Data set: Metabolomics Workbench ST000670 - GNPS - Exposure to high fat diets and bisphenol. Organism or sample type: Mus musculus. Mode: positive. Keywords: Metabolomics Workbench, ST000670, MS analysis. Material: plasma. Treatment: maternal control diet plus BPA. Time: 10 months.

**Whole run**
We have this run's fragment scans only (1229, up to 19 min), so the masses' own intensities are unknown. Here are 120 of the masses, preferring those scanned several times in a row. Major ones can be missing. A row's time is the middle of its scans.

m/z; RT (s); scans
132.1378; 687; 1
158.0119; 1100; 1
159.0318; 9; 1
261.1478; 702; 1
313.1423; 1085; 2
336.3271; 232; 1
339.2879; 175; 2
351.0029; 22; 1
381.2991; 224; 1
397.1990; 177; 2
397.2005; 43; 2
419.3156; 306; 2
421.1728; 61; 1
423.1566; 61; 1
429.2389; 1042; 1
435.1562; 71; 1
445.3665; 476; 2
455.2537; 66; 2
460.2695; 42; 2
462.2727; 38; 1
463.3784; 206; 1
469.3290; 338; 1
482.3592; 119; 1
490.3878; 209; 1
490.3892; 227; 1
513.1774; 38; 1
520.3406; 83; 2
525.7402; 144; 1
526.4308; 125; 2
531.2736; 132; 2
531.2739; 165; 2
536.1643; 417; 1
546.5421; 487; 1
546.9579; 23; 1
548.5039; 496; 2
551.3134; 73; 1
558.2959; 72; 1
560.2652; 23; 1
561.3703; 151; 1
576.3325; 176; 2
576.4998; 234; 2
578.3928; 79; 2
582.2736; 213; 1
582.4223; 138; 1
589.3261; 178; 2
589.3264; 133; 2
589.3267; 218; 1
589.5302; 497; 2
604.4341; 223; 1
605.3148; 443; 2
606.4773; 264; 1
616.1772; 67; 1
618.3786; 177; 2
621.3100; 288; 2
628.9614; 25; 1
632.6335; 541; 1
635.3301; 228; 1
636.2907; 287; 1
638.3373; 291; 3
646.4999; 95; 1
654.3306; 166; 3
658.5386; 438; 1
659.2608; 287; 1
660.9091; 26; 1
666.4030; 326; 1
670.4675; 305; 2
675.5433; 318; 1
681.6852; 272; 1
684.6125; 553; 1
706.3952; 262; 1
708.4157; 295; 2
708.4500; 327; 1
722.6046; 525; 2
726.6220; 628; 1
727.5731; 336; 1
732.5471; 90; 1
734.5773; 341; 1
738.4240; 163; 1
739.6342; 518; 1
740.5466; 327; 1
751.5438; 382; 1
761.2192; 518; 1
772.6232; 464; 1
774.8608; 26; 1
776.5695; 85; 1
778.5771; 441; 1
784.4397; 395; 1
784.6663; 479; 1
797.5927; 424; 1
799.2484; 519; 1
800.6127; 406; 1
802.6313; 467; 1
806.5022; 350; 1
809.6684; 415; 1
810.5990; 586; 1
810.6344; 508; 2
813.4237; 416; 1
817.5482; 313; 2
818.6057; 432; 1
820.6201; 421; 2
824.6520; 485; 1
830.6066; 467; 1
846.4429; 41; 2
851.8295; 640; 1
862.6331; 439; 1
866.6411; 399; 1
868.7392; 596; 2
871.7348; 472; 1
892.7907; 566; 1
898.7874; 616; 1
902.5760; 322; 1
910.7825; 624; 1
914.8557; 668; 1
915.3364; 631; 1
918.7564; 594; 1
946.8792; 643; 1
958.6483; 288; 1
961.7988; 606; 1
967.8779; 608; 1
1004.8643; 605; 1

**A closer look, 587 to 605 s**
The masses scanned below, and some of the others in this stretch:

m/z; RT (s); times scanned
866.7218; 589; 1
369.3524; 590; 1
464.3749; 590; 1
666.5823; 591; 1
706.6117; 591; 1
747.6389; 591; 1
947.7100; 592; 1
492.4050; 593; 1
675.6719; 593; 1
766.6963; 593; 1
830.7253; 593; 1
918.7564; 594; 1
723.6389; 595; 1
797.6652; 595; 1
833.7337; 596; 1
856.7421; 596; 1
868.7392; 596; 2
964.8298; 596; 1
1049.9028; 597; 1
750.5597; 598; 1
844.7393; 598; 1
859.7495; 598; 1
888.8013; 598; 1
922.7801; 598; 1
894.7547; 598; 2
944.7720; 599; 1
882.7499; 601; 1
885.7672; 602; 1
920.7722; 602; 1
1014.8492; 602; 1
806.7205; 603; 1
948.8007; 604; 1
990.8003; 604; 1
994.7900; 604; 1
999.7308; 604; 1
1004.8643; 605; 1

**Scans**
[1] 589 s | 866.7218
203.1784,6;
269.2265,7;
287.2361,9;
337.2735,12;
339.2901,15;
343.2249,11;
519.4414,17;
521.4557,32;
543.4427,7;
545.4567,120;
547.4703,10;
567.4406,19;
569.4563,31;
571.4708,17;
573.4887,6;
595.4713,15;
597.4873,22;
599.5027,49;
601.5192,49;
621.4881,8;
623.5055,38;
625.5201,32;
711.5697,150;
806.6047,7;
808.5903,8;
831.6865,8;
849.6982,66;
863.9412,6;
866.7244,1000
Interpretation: [M+NH4]+ of TG 52:7, C55H92O6 (rule-based lipid annotation).
Peaks: 203.1784 = C15H23+; 269.2265 = C20H29+; 287.2361 = C20H31O+; 337.2735 = C21H37O3+; 339.2901 = C21H39O3+; 343.2249 = C22H31O3+; 519.4414 = C33H59O4+; 521.4557 = C33H61O4+; 543.4427 = C35H59O4+; 545.4567 = C35H61O4+; 547.4703 = C35H63O4+; 567.4406 = C37H59O4+; 569.4563 = C37H61O4+; 571.4708 = C37H63O4+; 573.4887 = C37H65O4+; 595.4713 = C39H63O4+; 597.4873 = C39H65O4+; 599.5027 = C39H67O4+; 601.5192 = C39H69O4+; 621.4881 = C41H65O4+; 623.5055 = C41H67O4+; 625.5201 = C41H69O4+; 831.6865 = C55H91O5+ loss of H2O + NH3; 849.6982 = C55H93O6+ loss of NH3; 866.7244 = precursor

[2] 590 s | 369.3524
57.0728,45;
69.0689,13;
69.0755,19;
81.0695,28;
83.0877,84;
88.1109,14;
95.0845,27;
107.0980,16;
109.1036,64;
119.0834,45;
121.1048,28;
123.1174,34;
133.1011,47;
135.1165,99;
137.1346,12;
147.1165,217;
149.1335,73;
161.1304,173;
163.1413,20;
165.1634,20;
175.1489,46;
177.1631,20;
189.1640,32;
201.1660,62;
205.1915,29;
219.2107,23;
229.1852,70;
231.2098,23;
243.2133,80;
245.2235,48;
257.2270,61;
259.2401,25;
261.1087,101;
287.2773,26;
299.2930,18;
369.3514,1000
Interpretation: The ion is C27H45+. Possibly formed in the source.

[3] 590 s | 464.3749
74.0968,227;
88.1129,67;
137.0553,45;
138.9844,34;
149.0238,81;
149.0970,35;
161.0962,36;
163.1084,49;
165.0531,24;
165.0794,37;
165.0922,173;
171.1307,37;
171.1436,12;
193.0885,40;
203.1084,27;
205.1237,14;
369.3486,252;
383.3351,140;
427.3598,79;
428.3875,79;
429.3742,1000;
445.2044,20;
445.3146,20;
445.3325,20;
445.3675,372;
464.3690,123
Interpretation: Best ion formula, uncertain: C28H50NO4+. A better scan would help confirm this. Some main peaks are unassigned, so the spectrum may be mixed.

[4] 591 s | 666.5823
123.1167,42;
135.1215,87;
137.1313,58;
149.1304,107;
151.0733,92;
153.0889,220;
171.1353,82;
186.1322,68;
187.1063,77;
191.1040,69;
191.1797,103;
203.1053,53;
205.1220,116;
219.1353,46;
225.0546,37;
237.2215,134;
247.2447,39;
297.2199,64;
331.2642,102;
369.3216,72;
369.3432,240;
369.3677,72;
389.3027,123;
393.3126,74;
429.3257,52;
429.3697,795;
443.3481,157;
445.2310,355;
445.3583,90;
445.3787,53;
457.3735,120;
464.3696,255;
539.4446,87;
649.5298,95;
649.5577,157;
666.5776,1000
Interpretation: Best ion formula, uncertain: C44H76NO3+. A better scan would help confirm this.

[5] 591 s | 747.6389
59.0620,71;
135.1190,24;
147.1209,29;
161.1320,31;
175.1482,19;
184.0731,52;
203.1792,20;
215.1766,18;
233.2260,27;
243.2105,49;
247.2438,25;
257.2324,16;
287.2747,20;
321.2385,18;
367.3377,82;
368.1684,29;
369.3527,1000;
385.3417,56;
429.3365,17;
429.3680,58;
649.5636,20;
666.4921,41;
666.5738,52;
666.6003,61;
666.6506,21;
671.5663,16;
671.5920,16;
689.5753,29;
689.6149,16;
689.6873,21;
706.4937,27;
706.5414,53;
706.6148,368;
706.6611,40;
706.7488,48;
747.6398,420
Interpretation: The ion is C49H83N2O3+. Another ion of the same compound would help confirm this. (p = 0.96).
Peaks: 243.2105 = C18H27+; 367.3377 = C27H43+; 369.3527 = C27H45+; 385.3417 = C22H45N2O3+; 666.6003 = C48H76N+; 706.6148 = C47H80NO3+ loss of C2H3N; 747.6398 = precursor

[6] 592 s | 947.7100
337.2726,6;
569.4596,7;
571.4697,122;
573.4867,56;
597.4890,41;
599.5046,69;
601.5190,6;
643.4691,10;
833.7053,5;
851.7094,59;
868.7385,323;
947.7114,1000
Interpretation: Best ion formula, uncertain: C61H96NaO6+. A better scan would help confirm this.

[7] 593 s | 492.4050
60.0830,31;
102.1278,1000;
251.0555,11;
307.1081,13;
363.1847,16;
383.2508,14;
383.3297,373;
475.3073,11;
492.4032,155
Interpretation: The ion is C30H54NO4+. (p = 0.96).
Peaks: 383.3297 = C27H43O+; 492.4032 = precursor

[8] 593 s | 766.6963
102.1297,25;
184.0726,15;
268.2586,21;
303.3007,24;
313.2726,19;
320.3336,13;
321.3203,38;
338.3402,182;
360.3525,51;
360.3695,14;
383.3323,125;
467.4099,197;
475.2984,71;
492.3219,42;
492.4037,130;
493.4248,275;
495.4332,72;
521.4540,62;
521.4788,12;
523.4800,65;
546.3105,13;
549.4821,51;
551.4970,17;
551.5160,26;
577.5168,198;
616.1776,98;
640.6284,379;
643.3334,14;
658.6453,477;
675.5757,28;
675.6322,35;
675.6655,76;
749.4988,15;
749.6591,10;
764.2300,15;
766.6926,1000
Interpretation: Best ion formula, uncertain: C47H92NO6+. A better scan would help confirm this.

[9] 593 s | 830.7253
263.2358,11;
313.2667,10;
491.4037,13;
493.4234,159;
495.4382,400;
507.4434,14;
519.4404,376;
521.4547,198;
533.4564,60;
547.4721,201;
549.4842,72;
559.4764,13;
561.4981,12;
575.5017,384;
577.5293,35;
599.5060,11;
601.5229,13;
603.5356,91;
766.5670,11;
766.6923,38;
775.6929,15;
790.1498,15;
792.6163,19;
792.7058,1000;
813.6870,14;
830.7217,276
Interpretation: The ion is C52H96NO6+. (p = 0.97). Likely class: Glycerolipids.
Peaks: 493.4234 = C31H57O4+; 495.4382 = C31H59O4+; 519.4404 = C33H59O4+; 521.4547 = C33H61O4+; 533.4564 = C34H61O4+; 547.4721 = C35H63O4+; 549.4842 = C35H65O4+; 575.5017 = C37H67O4+; 603.5356 = C39H71O4+; 792.7058 = C49H94NO6+ loss of C3H2; 830.7217 = precursor

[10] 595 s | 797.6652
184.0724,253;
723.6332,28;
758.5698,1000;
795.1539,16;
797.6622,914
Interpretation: Best ion formula, uncertain: C49H90NaO6+. Another ion of the same compound would help confirm this.

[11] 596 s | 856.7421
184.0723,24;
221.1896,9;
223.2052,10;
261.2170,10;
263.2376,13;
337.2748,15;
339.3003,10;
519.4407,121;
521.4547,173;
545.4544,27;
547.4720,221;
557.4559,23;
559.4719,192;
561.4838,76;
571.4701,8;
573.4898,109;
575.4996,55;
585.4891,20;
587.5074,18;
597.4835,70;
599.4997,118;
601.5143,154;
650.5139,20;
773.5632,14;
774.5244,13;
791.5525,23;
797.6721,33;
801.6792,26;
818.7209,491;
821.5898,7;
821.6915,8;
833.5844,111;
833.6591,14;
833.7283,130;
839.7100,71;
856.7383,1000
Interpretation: The ion is C54H98NO6+. (p = 0.96). Likely class: Glycerolipids.
Peaks: 519.4407 = C33H59O4+; 521.4547 = C33H61O4+; 545.4544 = C35H61O4+; 547.4720 = C35H63O4+; 557.4559 = C36H61O4+; 559.4719 = C36H63O4+; 573.4898 = C37H65O4+; 575.4996 = C37H67O4+; 599.4997 = C39H67O4+; 818.7209 = C51H96NO6+ loss of C3H2; 839.7100 = C54H95O6+ loss of NH3; 856.7383 = precursor

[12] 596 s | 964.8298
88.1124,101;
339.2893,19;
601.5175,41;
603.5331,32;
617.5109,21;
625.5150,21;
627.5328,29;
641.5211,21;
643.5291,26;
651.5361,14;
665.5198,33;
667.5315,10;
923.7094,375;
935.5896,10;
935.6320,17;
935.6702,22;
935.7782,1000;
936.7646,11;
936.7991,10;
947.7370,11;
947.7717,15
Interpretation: Best ion formula, uncertain: C62H110NO6+. A better scan would help confirm this.

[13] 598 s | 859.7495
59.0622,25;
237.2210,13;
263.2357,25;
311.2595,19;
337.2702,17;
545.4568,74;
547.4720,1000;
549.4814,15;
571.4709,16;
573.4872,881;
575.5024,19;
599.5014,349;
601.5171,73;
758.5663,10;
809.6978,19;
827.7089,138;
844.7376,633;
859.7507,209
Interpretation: Best ion formula, uncertain: C53H99N2O6+. Another ion of the same compound would help confirm this. (p = 0.75).
Peaks: 545.4568 = C35H61O4+; 547.4720 = C35H63O4+; 573.4872 = C37H65O4+; 859.7507 = precursor

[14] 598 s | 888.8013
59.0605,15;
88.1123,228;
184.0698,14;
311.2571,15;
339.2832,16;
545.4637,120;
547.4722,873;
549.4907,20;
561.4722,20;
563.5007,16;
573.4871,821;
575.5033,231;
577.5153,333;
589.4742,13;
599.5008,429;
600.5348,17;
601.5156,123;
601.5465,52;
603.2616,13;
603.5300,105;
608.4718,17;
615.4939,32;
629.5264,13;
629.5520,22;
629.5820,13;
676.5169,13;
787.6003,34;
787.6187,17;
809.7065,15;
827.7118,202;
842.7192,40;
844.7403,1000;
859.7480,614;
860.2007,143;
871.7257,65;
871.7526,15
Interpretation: The ion is C56H106NO6+. (p = 0.98). Likely class: Glycerolipids.
Peaks: 547.4722 = C35H63O4+; 573.4871 = C37H65O4+; 575.5033 = C37H67O4+; 577.5153 = C37H69O4+; 601.5156 = C39H69O4+; 844.7403 = C53H98NO6+ loss of C3H8

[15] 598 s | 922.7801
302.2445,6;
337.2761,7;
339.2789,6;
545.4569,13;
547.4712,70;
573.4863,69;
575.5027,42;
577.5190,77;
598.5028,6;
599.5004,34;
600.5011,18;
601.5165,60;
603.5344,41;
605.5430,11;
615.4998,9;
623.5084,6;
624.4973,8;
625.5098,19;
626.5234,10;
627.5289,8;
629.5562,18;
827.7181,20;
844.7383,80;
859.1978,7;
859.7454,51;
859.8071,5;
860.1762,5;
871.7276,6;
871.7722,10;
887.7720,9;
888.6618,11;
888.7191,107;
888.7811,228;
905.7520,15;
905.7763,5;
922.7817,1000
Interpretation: Best ion formula, uncertain: C59H104NO6+. (p = 0.86). Likely class: Glycerolipids. A better scan would help confirm this.
Peaks: 545.4569 = C35H61O4+; 547.4712 = C35H63O4+; 573.4863 = C37H65O4+; 575.5027 = C37H67O4+; 577.5190 = C37H69O4+; 599.5004 = C39H67O4+; 600.5011 = C38H66NO4+; 601.5165 = C39H69O4+; 603.5344 = C39H71O4+; 844.7383 = C53H98NO6+ loss of C6H6; 859.7454 = C57H97NO4+•; 922.7817 = precursor

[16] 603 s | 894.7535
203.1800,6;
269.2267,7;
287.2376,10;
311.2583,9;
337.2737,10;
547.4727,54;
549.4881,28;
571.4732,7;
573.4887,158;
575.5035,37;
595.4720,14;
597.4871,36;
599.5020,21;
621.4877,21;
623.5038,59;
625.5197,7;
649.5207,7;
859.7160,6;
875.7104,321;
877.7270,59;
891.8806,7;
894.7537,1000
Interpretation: The ion is C57H100NO6+. (p = 0.99). Likely class: Glycerolipids.
Peaks: 547.4727 = C35H63O4+; 549.4881 = C35H65O4+; 573.4887 = C37H65O4+; 575.5035 = C37H67O4+; 595.4720 = C39H63O4+; 597.4871 = C39H65O4+; 599.5020 = C39H67O4+; 621.4877 = C41H65O4+; 623.5038 = C41H67O4+; 877.7270 = C57H97O6+ loss of NH3; 894.7537 = precursor

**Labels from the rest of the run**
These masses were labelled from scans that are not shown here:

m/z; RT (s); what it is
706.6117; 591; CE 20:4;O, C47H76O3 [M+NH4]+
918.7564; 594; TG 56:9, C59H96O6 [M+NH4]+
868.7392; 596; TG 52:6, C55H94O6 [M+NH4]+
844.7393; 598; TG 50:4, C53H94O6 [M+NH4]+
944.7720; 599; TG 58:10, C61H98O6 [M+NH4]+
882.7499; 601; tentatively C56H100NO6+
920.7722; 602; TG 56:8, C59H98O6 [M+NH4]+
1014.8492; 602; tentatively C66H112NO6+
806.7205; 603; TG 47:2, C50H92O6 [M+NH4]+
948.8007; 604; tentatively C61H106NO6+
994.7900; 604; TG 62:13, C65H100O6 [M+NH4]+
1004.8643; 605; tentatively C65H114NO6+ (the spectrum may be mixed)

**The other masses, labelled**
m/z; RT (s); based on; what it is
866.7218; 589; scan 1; TG 52:7, C55H92O6 [M+NH4]+
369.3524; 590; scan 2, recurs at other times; probably C27H45+ (perhaps background, or a peak's tail)
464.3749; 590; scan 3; tentatively C28H50NO4+ (the spectrum may be mixed)
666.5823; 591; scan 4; tentatively C44H76NO3+
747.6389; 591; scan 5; probably C49H83N2O3+
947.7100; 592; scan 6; tentatively C61H96NaO6+
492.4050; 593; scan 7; C30H54NO4+
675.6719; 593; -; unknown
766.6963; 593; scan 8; tentatively C47H92NO6+
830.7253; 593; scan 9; C52H96NO6+
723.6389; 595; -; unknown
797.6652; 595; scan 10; tentatively C49H90NaO6+
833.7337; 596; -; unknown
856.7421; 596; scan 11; C54H98NO6+
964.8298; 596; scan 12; tentatively C62H110NO6+
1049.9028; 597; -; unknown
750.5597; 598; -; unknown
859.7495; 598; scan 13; tentatively C53H99N2O6+
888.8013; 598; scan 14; C56H106NO6+
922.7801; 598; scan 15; tentatively C59H104NO6+
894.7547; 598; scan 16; C57H100NO6+
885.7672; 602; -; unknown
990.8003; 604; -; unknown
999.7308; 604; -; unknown